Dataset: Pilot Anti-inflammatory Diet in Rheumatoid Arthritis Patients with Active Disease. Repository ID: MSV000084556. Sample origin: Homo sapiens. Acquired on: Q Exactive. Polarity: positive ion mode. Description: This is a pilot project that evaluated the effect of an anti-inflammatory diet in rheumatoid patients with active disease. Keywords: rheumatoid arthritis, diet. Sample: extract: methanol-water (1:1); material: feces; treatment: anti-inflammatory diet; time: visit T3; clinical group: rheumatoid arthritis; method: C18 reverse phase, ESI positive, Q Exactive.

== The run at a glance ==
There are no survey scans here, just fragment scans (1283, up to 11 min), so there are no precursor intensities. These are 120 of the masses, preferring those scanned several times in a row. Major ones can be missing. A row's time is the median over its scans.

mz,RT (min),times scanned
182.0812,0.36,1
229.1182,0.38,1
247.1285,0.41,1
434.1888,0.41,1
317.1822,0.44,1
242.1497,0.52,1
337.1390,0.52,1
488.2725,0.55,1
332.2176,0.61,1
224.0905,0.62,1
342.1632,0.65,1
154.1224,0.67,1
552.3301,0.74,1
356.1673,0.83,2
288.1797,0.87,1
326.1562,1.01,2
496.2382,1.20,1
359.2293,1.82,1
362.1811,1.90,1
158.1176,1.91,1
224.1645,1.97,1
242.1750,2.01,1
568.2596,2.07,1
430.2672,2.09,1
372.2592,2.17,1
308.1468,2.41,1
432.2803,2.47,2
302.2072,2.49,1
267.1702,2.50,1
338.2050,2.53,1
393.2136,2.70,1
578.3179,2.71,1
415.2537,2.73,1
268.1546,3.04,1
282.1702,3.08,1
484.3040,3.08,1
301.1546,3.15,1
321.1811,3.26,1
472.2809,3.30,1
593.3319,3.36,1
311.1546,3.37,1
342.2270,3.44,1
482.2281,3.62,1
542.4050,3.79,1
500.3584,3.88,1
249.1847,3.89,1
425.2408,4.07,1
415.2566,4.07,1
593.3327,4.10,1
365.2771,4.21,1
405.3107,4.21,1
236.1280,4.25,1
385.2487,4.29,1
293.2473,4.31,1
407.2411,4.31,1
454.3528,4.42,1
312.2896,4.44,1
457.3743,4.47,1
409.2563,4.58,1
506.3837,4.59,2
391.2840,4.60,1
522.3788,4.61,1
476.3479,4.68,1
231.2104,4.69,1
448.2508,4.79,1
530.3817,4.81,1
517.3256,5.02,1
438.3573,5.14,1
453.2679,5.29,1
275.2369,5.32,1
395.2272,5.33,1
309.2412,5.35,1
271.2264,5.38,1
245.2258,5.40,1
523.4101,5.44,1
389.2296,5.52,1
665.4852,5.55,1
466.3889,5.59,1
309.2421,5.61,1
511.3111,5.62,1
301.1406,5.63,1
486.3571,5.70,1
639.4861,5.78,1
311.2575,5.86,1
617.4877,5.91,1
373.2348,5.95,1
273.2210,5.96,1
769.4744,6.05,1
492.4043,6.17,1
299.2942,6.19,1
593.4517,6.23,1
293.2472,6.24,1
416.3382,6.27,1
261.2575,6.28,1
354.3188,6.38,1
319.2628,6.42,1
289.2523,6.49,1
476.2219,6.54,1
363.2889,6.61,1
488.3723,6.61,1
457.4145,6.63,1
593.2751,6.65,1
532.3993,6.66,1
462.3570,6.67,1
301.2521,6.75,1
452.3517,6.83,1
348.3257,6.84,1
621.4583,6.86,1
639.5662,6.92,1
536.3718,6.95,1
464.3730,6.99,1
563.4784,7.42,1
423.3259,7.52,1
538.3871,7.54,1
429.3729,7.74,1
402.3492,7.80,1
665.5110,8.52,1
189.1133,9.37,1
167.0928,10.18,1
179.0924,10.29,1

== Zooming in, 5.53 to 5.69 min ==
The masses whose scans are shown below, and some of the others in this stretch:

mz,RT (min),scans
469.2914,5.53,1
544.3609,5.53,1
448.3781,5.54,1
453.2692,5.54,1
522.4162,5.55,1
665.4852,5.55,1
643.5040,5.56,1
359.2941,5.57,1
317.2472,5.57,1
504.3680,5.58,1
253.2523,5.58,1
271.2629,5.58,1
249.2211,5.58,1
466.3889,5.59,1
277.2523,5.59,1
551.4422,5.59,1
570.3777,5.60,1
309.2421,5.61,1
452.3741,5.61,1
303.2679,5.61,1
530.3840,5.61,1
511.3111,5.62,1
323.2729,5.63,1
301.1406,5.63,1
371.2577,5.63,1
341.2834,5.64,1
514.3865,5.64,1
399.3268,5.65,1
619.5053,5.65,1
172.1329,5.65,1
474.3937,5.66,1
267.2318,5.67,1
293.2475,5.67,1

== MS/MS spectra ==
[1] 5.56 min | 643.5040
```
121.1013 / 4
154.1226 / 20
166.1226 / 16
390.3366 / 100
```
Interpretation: Best ion formula, uncertain: C39H67N2O5+. (p = 0.53).
Fragment ions: 390.3366 C25H44NO2+ | 166.1226 C10H16NO+ | 154.1226 C9H16NO+ | 121.1013 C9H13+

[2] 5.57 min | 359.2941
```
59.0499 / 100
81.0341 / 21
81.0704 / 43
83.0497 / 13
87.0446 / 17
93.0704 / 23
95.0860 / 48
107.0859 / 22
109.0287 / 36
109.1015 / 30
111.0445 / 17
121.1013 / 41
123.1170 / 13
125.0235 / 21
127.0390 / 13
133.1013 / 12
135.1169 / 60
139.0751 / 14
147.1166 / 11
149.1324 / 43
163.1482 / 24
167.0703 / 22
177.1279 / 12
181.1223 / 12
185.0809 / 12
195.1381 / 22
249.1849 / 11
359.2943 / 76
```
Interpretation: [M+H-H2O]+ of C24H40O3; best candidate, uncertain: Lithocholic acid, CC(CCC(=O)O)C1CCC2C3CCC4CC(O)CCC4(C)C3CCC12C. (p = 0.57).
Structure candidates for C24H40O3 [M+H-H2O]+, most likely first: 0.57 Lithocholic acid, CC(CCC(=O)O)C1CCC2C3CCC4CC(O)CCC4(C)C3CCC12C | 0.04 CC(CCC(=O)O)C1CCC2C3CCC4CCCC(O)C4(C)C3CCC12C | 0.03 7alpha-Hydroxy-5beta-cholan-24-oic Acid, CC(CCC(=O)O)C1CCC2C3C(O)CC4CCCCC4(C)C3CCC12C | 0.36 none of these
Fragment ions: 359.2943 C24H39O2+ (precursor) | 249.1849 C16H25O2+ | 195.1381 C12H19O2+ | 181.1223 C11H17O2+ | 177.1279 C12H17O+ | 163.1482 C12H19+ | 149.1324 C11H17+ | 147.1166 C11H15+ | 139.0751 C8H11O2+ | 135.1169 C10H15+ | 133.1013 C10H13+ | 123.1170 C9H15+ | 121.1013 C9H13+ | 111.0445 C6H7O2+ | 109.1015 C8H13+ | 109.0287 C6H5O2+ | 107.0859 C8H11+ | 95.0860 C7H11+ | 93.0704 C7H9+ | 87.0446 C4H7O2+ | 83.0497 C5H7O+ | 81.0704 C6H9+ | 81.0341 C5H5O+ | 59.0499 C3H7O+

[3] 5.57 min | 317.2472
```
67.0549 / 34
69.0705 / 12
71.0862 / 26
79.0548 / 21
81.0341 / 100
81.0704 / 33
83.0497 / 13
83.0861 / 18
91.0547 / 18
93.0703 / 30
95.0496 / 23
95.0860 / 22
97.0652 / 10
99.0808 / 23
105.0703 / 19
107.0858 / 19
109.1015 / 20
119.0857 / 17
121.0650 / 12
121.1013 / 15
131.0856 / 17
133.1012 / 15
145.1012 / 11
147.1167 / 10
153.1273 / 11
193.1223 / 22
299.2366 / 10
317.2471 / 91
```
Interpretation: Composition C21H33O2+; not identified further. (p = 0.99).
Structure candidates for C21H32O2 [M+H]+, most likely first: 0.11 CCCCCC(=O)C=CC=CCCCCCCCc1ccco1 (in silico) | 0.89 none of these
Fragment ions: 317.2471 C21H33O2+ (precursor) | 299.2366 C21H31O+ (H2O lost) | 193.1223 C12H17O2+ | 153.1273 C10H17O+ | 147.1167 C11H15+ | 145.1012 C11H13+ | 133.1012 C10H13+ | 131.0856 C10H11+ | 121.1013 C9H13+ | 121.0650 C8H9O+ | 119.0857 C9H11+ | 109.1015 C8H13+ | 107.0858 C8H11+ | 105.0703 C8H9+ | 99.0808 C6H11O+ | 97.0652 C6H9O+ | 95.0860 C7H11+ | 95.0496 C6H7O+ | 93.0703 C7H9+ | 91.0547 C7H7+ | 83.0861 C6H11+ | 83.0497 C5H7O+ | 81.0704 C6H9+ | 81.0341 C5H5O+ | 79.0548 C6H7+ | 71.0862 C5H11+ | 69.0705 C5H9+ | 67.0549 C5H7+

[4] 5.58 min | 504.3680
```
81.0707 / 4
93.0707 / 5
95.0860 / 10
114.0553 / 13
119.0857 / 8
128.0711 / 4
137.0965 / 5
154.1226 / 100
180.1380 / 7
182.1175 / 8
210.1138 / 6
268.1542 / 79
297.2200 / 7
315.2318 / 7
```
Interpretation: Composition C30H50NO5+; not identified further. (p = 0.98).
Fragment ions: 315.2318 C21H31O2+ | 268.1542 C14H22NO4+ | 182.1175 C10H16NO2+ | 180.1380 C11H18NO+ | 154.1226 C9H16NO+ | 137.0965 C9H13O+ | 128.0711 C6H10NO2+ | 119.0857 C9H11+ | 114.0553 C5H8NO2+ | 95.0860 C7H11+ | 93.0707 C7H9+ | 81.0707 C6H9+

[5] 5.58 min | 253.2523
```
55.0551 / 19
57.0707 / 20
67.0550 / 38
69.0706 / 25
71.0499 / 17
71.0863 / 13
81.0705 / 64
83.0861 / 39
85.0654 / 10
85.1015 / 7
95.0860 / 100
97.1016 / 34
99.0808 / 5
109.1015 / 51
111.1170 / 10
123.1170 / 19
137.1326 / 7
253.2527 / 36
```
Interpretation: Composition C17H33O+; not identified further. (p = 1.00).
Fragment ions: 253.2527 C17H33O+ (precursor) | 137.1326 C10H17+ | 123.1170 C9H15+ | 111.1170 C8H15+ | 109.1015 C8H13+ | 99.0808 C6H11O+ | 97.1016 C7H13+ | 95.0860 C7H11+ | 85.1015 C6H13+ | 85.0654 C5H9O+ | 83.0861 C6H11+ | 81.0705 C6H9+ | 71.0863 C5H11+ | 71.0499 C4H7O+ | 69.0706 C5H9+ | 67.0550 C5H7+ | 57.0707 C4H9+ | 55.0551 C4H7+

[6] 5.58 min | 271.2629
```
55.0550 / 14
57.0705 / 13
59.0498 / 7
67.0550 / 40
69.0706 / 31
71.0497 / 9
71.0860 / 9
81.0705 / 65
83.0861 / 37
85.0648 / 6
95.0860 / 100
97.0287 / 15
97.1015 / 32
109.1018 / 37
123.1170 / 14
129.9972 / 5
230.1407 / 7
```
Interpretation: Likely formula C17H34O2 ([M+H]+, ion C17H35O2+). (p = 0.81).
Fragment ions: 123.1170 C9H15+ | 109.1018 C8H13+ | 97.1015 C7H13+ | 95.0860 C7H11+ | 85.0648 C5H9O+ | 83.0861 C6H11+ | 81.0705 C6H9+ | 71.0860 C5H11+ | 71.0497 C4H7O+ | 69.0706 C5H9+ | 67.0550 C5H7+ | 59.0498 C3H7O+ | 57.0705 C4H9+ | 55.0550 C4H7+

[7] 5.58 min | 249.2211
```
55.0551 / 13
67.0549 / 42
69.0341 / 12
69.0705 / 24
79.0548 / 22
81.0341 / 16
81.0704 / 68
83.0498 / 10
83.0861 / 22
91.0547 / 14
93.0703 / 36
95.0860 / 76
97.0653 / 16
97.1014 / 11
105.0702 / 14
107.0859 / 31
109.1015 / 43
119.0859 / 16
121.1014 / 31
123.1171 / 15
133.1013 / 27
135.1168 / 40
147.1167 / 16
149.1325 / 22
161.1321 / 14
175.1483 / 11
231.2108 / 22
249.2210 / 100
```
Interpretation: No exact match. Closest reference: FA 18:2 ([M+H-H2O]+ 263.2369), shifted by -14.0157 (-CH2). Ion formula C17H29O+. The formula is firmer than the structure.
Fragment ions: 249.2210 C17H29O+ (precursor) | 175.1483 C13H19+ (C4H10O lost) | 161.1321 C12H17+ (C5H12O lost) | 149.1325 C11H17+ | 147.1167 C11H15+ | 135.1168 C10H15+ | 133.1013 C10H13+ | 123.1171 C9H15+ | 121.1014 C9H13+ | 119.0859 C9H11+ | 109.1015 C8H13+ | 107.0859 C8H11+ | 105.0702 C8H9+ | 97.1014 C7H13+ | 97.0653 C6H9O+ | 95.0860 C7H11+ | 93.0703 C7H9+ | 91.0547 C7H7+ | 83.0861 C6H11+ | 83.0498 C5H7O+ | 81.0704 C6H9+ | 81.0341 C5H5O+ | 79.0548 C6H7+ | 69.0705 C5H9+ | 69.0341 C4H5O+ | 67.0549 C5H7+ | 55.0551 C4H7+

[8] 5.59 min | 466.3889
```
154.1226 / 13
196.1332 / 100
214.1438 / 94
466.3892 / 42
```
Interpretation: Best ion formula, uncertain: C28H52NO4+. (p = 0.73).
Fragment ions: 466.3892 C28H52NO4+ (precursor) | 214.1438 C11H20NO3+ | 196.1332 C11H18NO2+ | 154.1226 C9H16NO+

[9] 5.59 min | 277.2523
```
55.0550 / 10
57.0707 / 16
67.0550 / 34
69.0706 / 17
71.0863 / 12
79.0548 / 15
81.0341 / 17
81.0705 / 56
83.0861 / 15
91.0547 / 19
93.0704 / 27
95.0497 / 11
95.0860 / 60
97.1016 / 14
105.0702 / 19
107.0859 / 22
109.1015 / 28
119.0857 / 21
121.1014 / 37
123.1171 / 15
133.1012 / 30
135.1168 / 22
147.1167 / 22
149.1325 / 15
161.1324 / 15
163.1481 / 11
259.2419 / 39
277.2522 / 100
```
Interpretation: Composition C19H33O+; not identified further. (p = 0.99).
Fragment ions: 277.2522 C19H33O+ (precursor) | 259.2419 C19H31+ (H2O lost) | 163.1481 C12H19+ | 161.1324 C12H17+ | 149.1325 C11H17+ | 147.1167 C11H15+ | 135.1168 C10H15+ | 133.1012 C10H13+ | 123.1171 C9H15+ | 121.1014 C9H13+ | 119.0857 C9H11+ | 109.1015 C8H13+ | 107.0859 C8H11+ | 105.0702 C8H9+ | 97.1016 C7H13+ | 95.0860 C7H11+ | 95.0497 C6H7O+ | 93.0704 C7H9+ | 91.0547 C7H7+ | 83.0861 C6H11+ | 81.0705 C6H9+ | 81.0341 C5H5O+ | 79.0548 C6H7+ | 71.0863 C5H11+ | 69.0706 C5H9+ | 67.0550 C5H7+ | 57.0707 C4H9+ | 55.0550 C4H7+

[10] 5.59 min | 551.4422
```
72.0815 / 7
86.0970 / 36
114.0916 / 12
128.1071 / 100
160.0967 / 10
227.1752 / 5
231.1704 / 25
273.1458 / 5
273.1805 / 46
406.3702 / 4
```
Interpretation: Formula candidates: C32H59N2O5+ 0.51. Under C32H59N2O5+: fragment formulas: 273.1805 C13H25N2O4+, 273.1458 C12H21N2O5+, 231.1704 C11H23N2O3+, 227.1752 C12H23N2O2+, 160.0967 C7H14NO3+, 128.1071 C7H14NO+, 114.0916 C6H12NO+, 86.0970 C5H12N+, 72.0815 C4H10N+.

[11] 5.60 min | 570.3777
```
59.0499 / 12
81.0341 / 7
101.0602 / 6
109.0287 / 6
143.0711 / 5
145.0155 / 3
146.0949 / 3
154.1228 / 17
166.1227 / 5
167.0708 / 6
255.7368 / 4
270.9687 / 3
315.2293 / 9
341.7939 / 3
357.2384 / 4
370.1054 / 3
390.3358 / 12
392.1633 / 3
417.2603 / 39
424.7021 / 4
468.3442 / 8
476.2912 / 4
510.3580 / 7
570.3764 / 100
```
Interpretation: Mass differences fit C2H4O2 to 510.3580. Low-mass fragments fit 167.0708 C9H11O3+, 166.1227 C10H16NO+, 154.1228 C9H16NO+, 109.0287 C6H5O2+, 101.0602 C5H9O2+, 81.0341 C5H5O+.

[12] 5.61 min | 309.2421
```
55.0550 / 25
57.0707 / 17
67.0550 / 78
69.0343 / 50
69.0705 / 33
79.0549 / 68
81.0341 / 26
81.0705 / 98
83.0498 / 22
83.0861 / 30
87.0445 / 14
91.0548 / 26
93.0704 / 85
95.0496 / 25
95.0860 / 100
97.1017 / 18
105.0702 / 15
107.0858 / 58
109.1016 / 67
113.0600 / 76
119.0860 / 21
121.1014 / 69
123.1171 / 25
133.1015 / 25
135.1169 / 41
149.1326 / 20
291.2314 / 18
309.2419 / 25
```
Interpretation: Composition C19H33O3+; not identified further. (p = 1.00).
Fragment ions: 309.2419 C19H33O3+ (precursor) | 291.2314 C19H31O2+ (H2O lost) | 149.1326 C11H17+ | 135.1169 C10H15+ | 133.1015 C10H13+ | 123.1171 C9H15+ | 121.1014 C9H13+ | 119.0860 C9H11+ | 113.0600 C6H9O2+ | 109.1016 C8H13+ | 107.0858 C8H11+ | 105.0702 C8H9+ | 97.1017 C7H13+ | 95.0860 C7H11+ | 95.0496 C6H7O+ | 93.0704 C7H9+ | 91.0548 C7H7+ | 87.0445 C4H7O2+ | 83.0861 C6H11+ | 83.0498 C5H7O+ | 81.0705 C6H9+ | 81.0341 C5H5O+ | 79.0549 C6H7+ | 69.0705 C5H9+ | 69.0343 C4H5O+ | 67.0550 C5H7+ | 57.0707 C4H9+ | 55.0550 C4H7+

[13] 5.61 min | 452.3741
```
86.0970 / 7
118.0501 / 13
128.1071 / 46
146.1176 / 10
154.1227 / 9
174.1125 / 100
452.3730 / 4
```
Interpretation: Level 3: related to FA 19:1 amide of leucine, with +C2H2O (+42.0106 Da). Ion C27H50NO4+, neutral C27H49NO4. The scaffold is a hypothesis.
Fragment ions: 452.3730 C27H50NO4+ (precursor) | 174.1125 C8H16NO3+ | 128.1071 C7H14NO+ | 86.0970 C5H12N+

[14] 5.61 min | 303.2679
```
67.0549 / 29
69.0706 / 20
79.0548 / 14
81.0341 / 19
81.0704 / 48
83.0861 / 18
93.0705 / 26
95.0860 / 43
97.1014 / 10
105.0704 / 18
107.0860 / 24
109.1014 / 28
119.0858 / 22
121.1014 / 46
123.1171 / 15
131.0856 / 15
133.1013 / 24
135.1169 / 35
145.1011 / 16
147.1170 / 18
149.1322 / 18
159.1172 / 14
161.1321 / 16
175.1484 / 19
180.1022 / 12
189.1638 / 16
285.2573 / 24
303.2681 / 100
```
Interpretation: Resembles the [M+H-H2O]+ spectrum of FA 20:3 (m/z 289.2526); the precursor differs by +CH2. That gives C21H35O+. Reads as one more CH2 (methylated form or homolog). The link is tentative.
Fragment ions: 303.2681 C21H35O+ (precursor) | 285.2573 C21H33+ (H2O lost) | 189.1638 C14H21+ | 175.1484 C13H19+ | 161.1321 C12H17+ | 159.1172 C12H15+ | 149.1322 C11H17+ | 147.1170 C11H15+ | 145.1011 C11H13+ | 135.1169 C10H15+ | 133.1013 C10H13+ | 131.0856 C10H11+ | 123.1171 C9H15+ | 121.1014 C9H13+ | 119.0858 C9H11+ | 109.1014 C8H13+ | 107.0860 C8H11+ | 105.0704 C8H9+ | 97.1014 C7H13+ | 95.0860 C7H11+ | 93.0705 C7H9+ | 83.0861 C6H11+ | 81.0704 C6H9+ | 79.0548 C6H7+ | 69.0706 C5H9+ | 67.0549 C5H7+

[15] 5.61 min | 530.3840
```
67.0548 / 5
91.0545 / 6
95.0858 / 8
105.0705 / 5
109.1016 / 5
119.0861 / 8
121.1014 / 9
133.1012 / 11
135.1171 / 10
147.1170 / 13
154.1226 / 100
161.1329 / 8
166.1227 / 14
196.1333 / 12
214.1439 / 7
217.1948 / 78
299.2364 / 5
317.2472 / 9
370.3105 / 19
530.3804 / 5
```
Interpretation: Composition C32H52NO5+; not identified further. (p = 0.97).
Fragment ions: 530.3804 C32H52NO5+ (precursor) | 370.3105 C25H40NO+ | 317.2472 C21H33O2+ | 299.2364 C21H31O+ | 217.1948 C16H25+ | 214.1439 C11H20NO3+ | 196.1333 C11H18NO2+ | 166.1227 C10H16NO+ | 161.1329 C12H17+ | 154.1226 C9H16NO+ | 147.1170 C11H15+ | 135.1171 C10H15+ | 133.1012 C10H13+ | 121.1014 C9H13+ | 119.0861 C9H11+ | 109.1016 C8H13+ | 105.0705 C8H9+ | 95.0858 C7H11+ | 91.0545 C7H7+ | 67.0548 C5H7+

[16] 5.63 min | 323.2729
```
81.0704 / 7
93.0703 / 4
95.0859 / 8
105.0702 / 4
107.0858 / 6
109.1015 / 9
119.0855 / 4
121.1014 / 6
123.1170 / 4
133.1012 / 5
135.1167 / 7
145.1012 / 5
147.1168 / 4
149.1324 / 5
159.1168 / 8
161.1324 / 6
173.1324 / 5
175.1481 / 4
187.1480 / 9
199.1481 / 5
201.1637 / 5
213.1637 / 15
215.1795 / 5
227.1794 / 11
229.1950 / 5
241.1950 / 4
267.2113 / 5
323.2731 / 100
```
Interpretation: Composition C24H35+; not identified further. This scan alone may not settle the call. (p = 0.92).
Fragment ions: 323.2731 C24H35+ (precursor) | 267.2113 C20H27+ (C4H8 lost) | 241.1950 C18H25+ (C6H10 lost) | 229.1950 C17H25+ (C7H10 lost) | 227.1794 C17H23+ (C7H12 lost) | 215.1795 C16H23+ | 213.1637 C16H21+ | 201.1637 C15H21+ | 199.1481 C15H19+ | 187.1480 C14H19+ | 175.1481 C13H19+ | 173.1324 C13H17+ | 161.1324 C12H17+ | 159.1168 C12H15+ | 149.1324 C11H17+ | 147.1168 C11H15+ | 145.1012 C11H13+ | 135.1167 C10H15+ | 133.1012 C10H13+ | 123.1170 C9H15+ | 121.1014 C9H13+ | 119.0855 C9H11+ | 109.1015 C8H13+ | 107.0858 C8H11+ | 105.0702 C8H9+ | 95.0859 C7H11+ | 93.0703 C7H9+ | 81.0704 C6H9+

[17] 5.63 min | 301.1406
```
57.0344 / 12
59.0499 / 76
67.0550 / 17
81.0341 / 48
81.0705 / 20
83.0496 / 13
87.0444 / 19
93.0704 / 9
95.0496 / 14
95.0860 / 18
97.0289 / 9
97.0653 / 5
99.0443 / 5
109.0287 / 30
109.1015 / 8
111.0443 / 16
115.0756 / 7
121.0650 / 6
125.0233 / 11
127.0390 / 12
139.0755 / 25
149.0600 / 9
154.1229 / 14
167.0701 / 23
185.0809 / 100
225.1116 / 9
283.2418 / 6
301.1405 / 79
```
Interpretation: Best ion formula, uncertain: C16H22NaO4+. This scan alone may not settle the call. (p = 0.80).
Fragment ions: 301.1405 C16H22NaO4+ (precursor) | 225.1116 C12H17O4+ (C4H5Na lost) | 185.0809 C9H13O4+ | 167.0701 C9H11O3+ | 149.0600 C9H9O2+ | 139.0755 C8H11O2+ | 127.0390 C6H7O3+ | 125.0233 C6H5O3+ | 121.0650 C8H9O+ | 115.0756 C6H11O2+ | 111.0443 C6H7O2+ | 109.1015 C8H13+ | 109.0287 C6H5O2+ | 99.0443 C5H7O2+ | 97.0653 C6H9O+ | 97.0289 C5H5O2+ | 95.0860 C7H11+ | 95.0496 C6H7O+ | 93.0704 C7H9+ | 87.0444 C4H7O2+ | 83.0496 C5H7O+ | 81.0705 C6H9+ | 81.0341 C5H5O+ | 67.0550 C5H7+ | 59.0499 C3H7O+ | 57.0344 C3H5O+

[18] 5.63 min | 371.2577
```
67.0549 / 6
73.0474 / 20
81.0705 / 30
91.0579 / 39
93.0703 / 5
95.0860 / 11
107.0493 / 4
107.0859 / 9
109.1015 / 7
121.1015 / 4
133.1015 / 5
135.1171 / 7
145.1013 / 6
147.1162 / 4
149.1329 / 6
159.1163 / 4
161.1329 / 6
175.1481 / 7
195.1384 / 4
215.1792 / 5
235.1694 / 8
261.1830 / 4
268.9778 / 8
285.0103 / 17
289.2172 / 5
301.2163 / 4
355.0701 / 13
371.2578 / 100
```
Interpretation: Best ion formula, uncertain: C24H35O3+. (p = 0.78).
Fragment ions: 371.2578 C24H35O3+ (precursor) | 301.2163 C20H29O2+ (C4H6O lost) | 289.2172 C19H29O2+ (C5H6O lost) | 235.1694 C15H23O2+ | 215.1792 C16H23+ | 195.1384 C12H19O2+ | 175.1481 C13H19+ | 161.1329 C12H17+ | 159.1163 C12H15+ | 149.1329 C11H17+ | 147.1162 C11H15+ | 145.1013 C11H13+ | 135.1171 C10H15+ | 133.1015 C10H13+ | 121.1015 C9H13+ | 109.1015 C8H13+ | 107.0859 C8H11+ | 107.0493 C7H7O+ | 95.0860 C7H11+ | 93.0703 C7H9+ | 81.0705 C6H9+ | 67.0549 C5H7+

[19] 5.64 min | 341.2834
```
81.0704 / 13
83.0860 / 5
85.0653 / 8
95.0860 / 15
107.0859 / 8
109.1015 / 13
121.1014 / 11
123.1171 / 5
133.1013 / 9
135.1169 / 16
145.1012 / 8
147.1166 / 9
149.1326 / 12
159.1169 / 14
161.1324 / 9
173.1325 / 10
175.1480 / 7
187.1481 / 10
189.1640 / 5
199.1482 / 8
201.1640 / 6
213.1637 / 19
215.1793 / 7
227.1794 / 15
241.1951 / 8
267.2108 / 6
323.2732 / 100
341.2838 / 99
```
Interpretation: Composition C24H37O+; not identified further. (p = 1.00).
Structure candidates, most likely first: 0.04 CC(CCC=O)C1CCC2C3CCC4CC(O)CCC4(C)C3=CCC12C as [M+H-H2O]+ | 0.03 CC(=O)CCCC1CCC2C3CC=C4CC(O)CCC4(C)C3CCC12C as [M+H-H2O]+ | 0.03 Lithocholic acid, CC(CCC(=O)O)C1CCC2C3CCC4CC(O)CCC4(C)C3CCC12C as [M+H-2H2O]+ | 0.90 none of these
Fragment ions: 341.2838 C24H37O+ (precursor) | 323.2732 C24H35+ (H2O lost) | 267.2108 C20H27+ (C4H10O lost) | 241.1951 C18H25+ | 227.1794 C17H23+ | 215.1793 C16H23+ | 213.1637 C16H21+ | 201.1640 C15H21+ | 199.1482 C15H19+ | 189.1640 C14H21+ | 187.1481 C14H19+ | 175.1480 C13H19+ | 173.1325 C13H17+ | 161.1324 C12H17+ | 159.1169 C12H15+ | 149.1326 C11H17+ | 147.1166 C11H15+ | 145.1012 C11H13+ | 135.1169 C10H15+ | 133.1013 C10H13+ | 123.1171 C9H15+ | 121.1014 C9H13+ | 109.1015 C8H13+ | 107.0859 C8H11+ | 95.0860 C7H11+ | 85.0653 C5H9O+ | 83.0860 C6H11+ | 81.0704 C6H9+

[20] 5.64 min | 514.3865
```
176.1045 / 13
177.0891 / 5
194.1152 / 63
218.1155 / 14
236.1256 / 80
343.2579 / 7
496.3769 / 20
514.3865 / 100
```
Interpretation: Formula candidates: C30H53NNaO4+ 0.17. Mass differences fit H2O to 496.3769.

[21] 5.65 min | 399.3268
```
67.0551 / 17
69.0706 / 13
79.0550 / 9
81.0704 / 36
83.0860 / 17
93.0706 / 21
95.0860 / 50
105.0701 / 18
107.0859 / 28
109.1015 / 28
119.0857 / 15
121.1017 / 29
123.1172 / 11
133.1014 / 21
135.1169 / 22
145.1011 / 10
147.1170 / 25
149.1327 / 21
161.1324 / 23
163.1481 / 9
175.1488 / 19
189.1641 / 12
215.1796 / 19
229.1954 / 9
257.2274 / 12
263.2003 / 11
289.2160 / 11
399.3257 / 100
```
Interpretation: Composition C27H43O2+; not identified further. (p = 1.00).
Structure candidates, most likely first: 0.05 3-hydroxy-5-cholestenoic acid, CC(CCCC(C)C1CCC2C3CC=C4CC(O)CCC4(C)C3CCC12C)C(=O)O as [M+H-H2O]+ | 0.05 3beta,7beta-Dihydroxy-5beta-cholestan-26-oic acid, CC(CCCC(C)C1CCC2C3C(O)CC4CC(O)CCC4(C)C3CCC12C)C(=O)O as [M+H-2H2O]+ | 0.90 none of these
Fragment ions: 399.3257 C27H43O2+ (precursor) | 289.2160 C19H29O2+ | 263.2003 C17H27O2+ | 257.2274 C19H29+ | 229.1954 C17H25+ | 215.1796 C16H23+ | 189.1641 C14H21+ | 175.1488 C13H19+ | 163.1481 C12H19+ | 161.1324 C12H17+ | 149.1327 C11H17+ | 147.1170 C11H15+ | 145.1011 C11H13+ | 135.1169 C10H15+ | 133.1014 C10H13+ | 123.1172 C9H15+ | 121.1017 C9H13+ | 119.0857 C9H11+ | 109.1015 C8H13+ | 107.0859 C8H11+ | 105.0701 C8H9+ | 95.0860 C7H11+ | 93.0706 C7H9+ | 83.0860 C6H11+ | 81.0704 C6H9+ | 79.0550 C6H7+ | 69.0706 C5H9+ | 67.0551 C5H7+

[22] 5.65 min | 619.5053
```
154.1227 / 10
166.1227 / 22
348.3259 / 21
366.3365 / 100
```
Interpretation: Formula candidates: C37H67N2O5+ 0.36. Low-mass fragments fit 166.1227 C10H16NO+, 154.1227 C9H16NO+.

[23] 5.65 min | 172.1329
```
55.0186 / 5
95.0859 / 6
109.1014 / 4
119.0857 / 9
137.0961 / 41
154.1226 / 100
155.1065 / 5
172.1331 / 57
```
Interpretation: [M+H]+ of gabapentin (C9H17NO2); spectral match. NCC1(CC(=O)O)CCCCC1.
Fragment ions: 172.1331 C9H18NO2+ (precursor) | 155.1065 C9H15O2+ (NH3 lost) | 154.1226 C9H16NO+ (H2O lost) | 137.0961 C9H13O+ (H2O + NH3 lost) | 119.0857 C9H11+ (2 H2O + NH3 lost) | 109.1014 C8H13+ (CH5NO2 lost) | 95.0859 C7H11+ (C2H7NO2 lost) | 55.0186 C3H3O+

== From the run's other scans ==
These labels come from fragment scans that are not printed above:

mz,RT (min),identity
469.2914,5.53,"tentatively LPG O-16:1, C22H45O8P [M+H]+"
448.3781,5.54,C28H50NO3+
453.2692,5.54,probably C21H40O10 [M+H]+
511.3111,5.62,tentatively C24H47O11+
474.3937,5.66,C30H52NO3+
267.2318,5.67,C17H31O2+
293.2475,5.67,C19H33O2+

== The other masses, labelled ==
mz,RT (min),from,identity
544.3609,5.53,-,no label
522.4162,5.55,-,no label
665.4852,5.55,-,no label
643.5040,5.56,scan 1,tentatively C39H67N2O5+
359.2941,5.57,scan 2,"tentatively Lithocholic acid, C24H40O3 [M+H-H2O]+"
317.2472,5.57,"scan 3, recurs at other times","C21H33O2+ (perhaps background, or a peak's tail)"
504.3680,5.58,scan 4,C30H50NO5+
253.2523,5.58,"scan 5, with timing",probably [M+H-H2O]+ of the molecule that gives 271.2629 (C17H34O2)
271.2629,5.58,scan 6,probably C17H34O2 [M+H]+
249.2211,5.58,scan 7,C17H29O+
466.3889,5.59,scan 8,tentatively C28H52NO4+
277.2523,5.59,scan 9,C19H33O+
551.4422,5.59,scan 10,no label
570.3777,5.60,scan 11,no label
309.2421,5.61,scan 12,C19H33O3+
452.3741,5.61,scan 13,C27H50NO4+
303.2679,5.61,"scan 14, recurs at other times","C21H35O+ (perhaps background, or a peak's tail)"
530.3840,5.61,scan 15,C32H52NO5+
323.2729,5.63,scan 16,probably C24H35+
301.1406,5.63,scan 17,tentatively C16H22NaO4+
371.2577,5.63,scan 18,tentatively C24H35O3+
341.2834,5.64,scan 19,C24H37O+
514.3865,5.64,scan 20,no label
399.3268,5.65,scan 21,C27H43O2+
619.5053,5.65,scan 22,no label
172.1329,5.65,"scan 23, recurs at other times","putatively gabapentin, C9H17NO2 [M+H]+ (perhaps background, or a peak's tail)"

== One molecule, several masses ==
- At 5.58 min, 2 masses probably come from one molecule, C17H34O2: 271.2629 [M+H]+ and 253.2523 [M+H-H2O]+.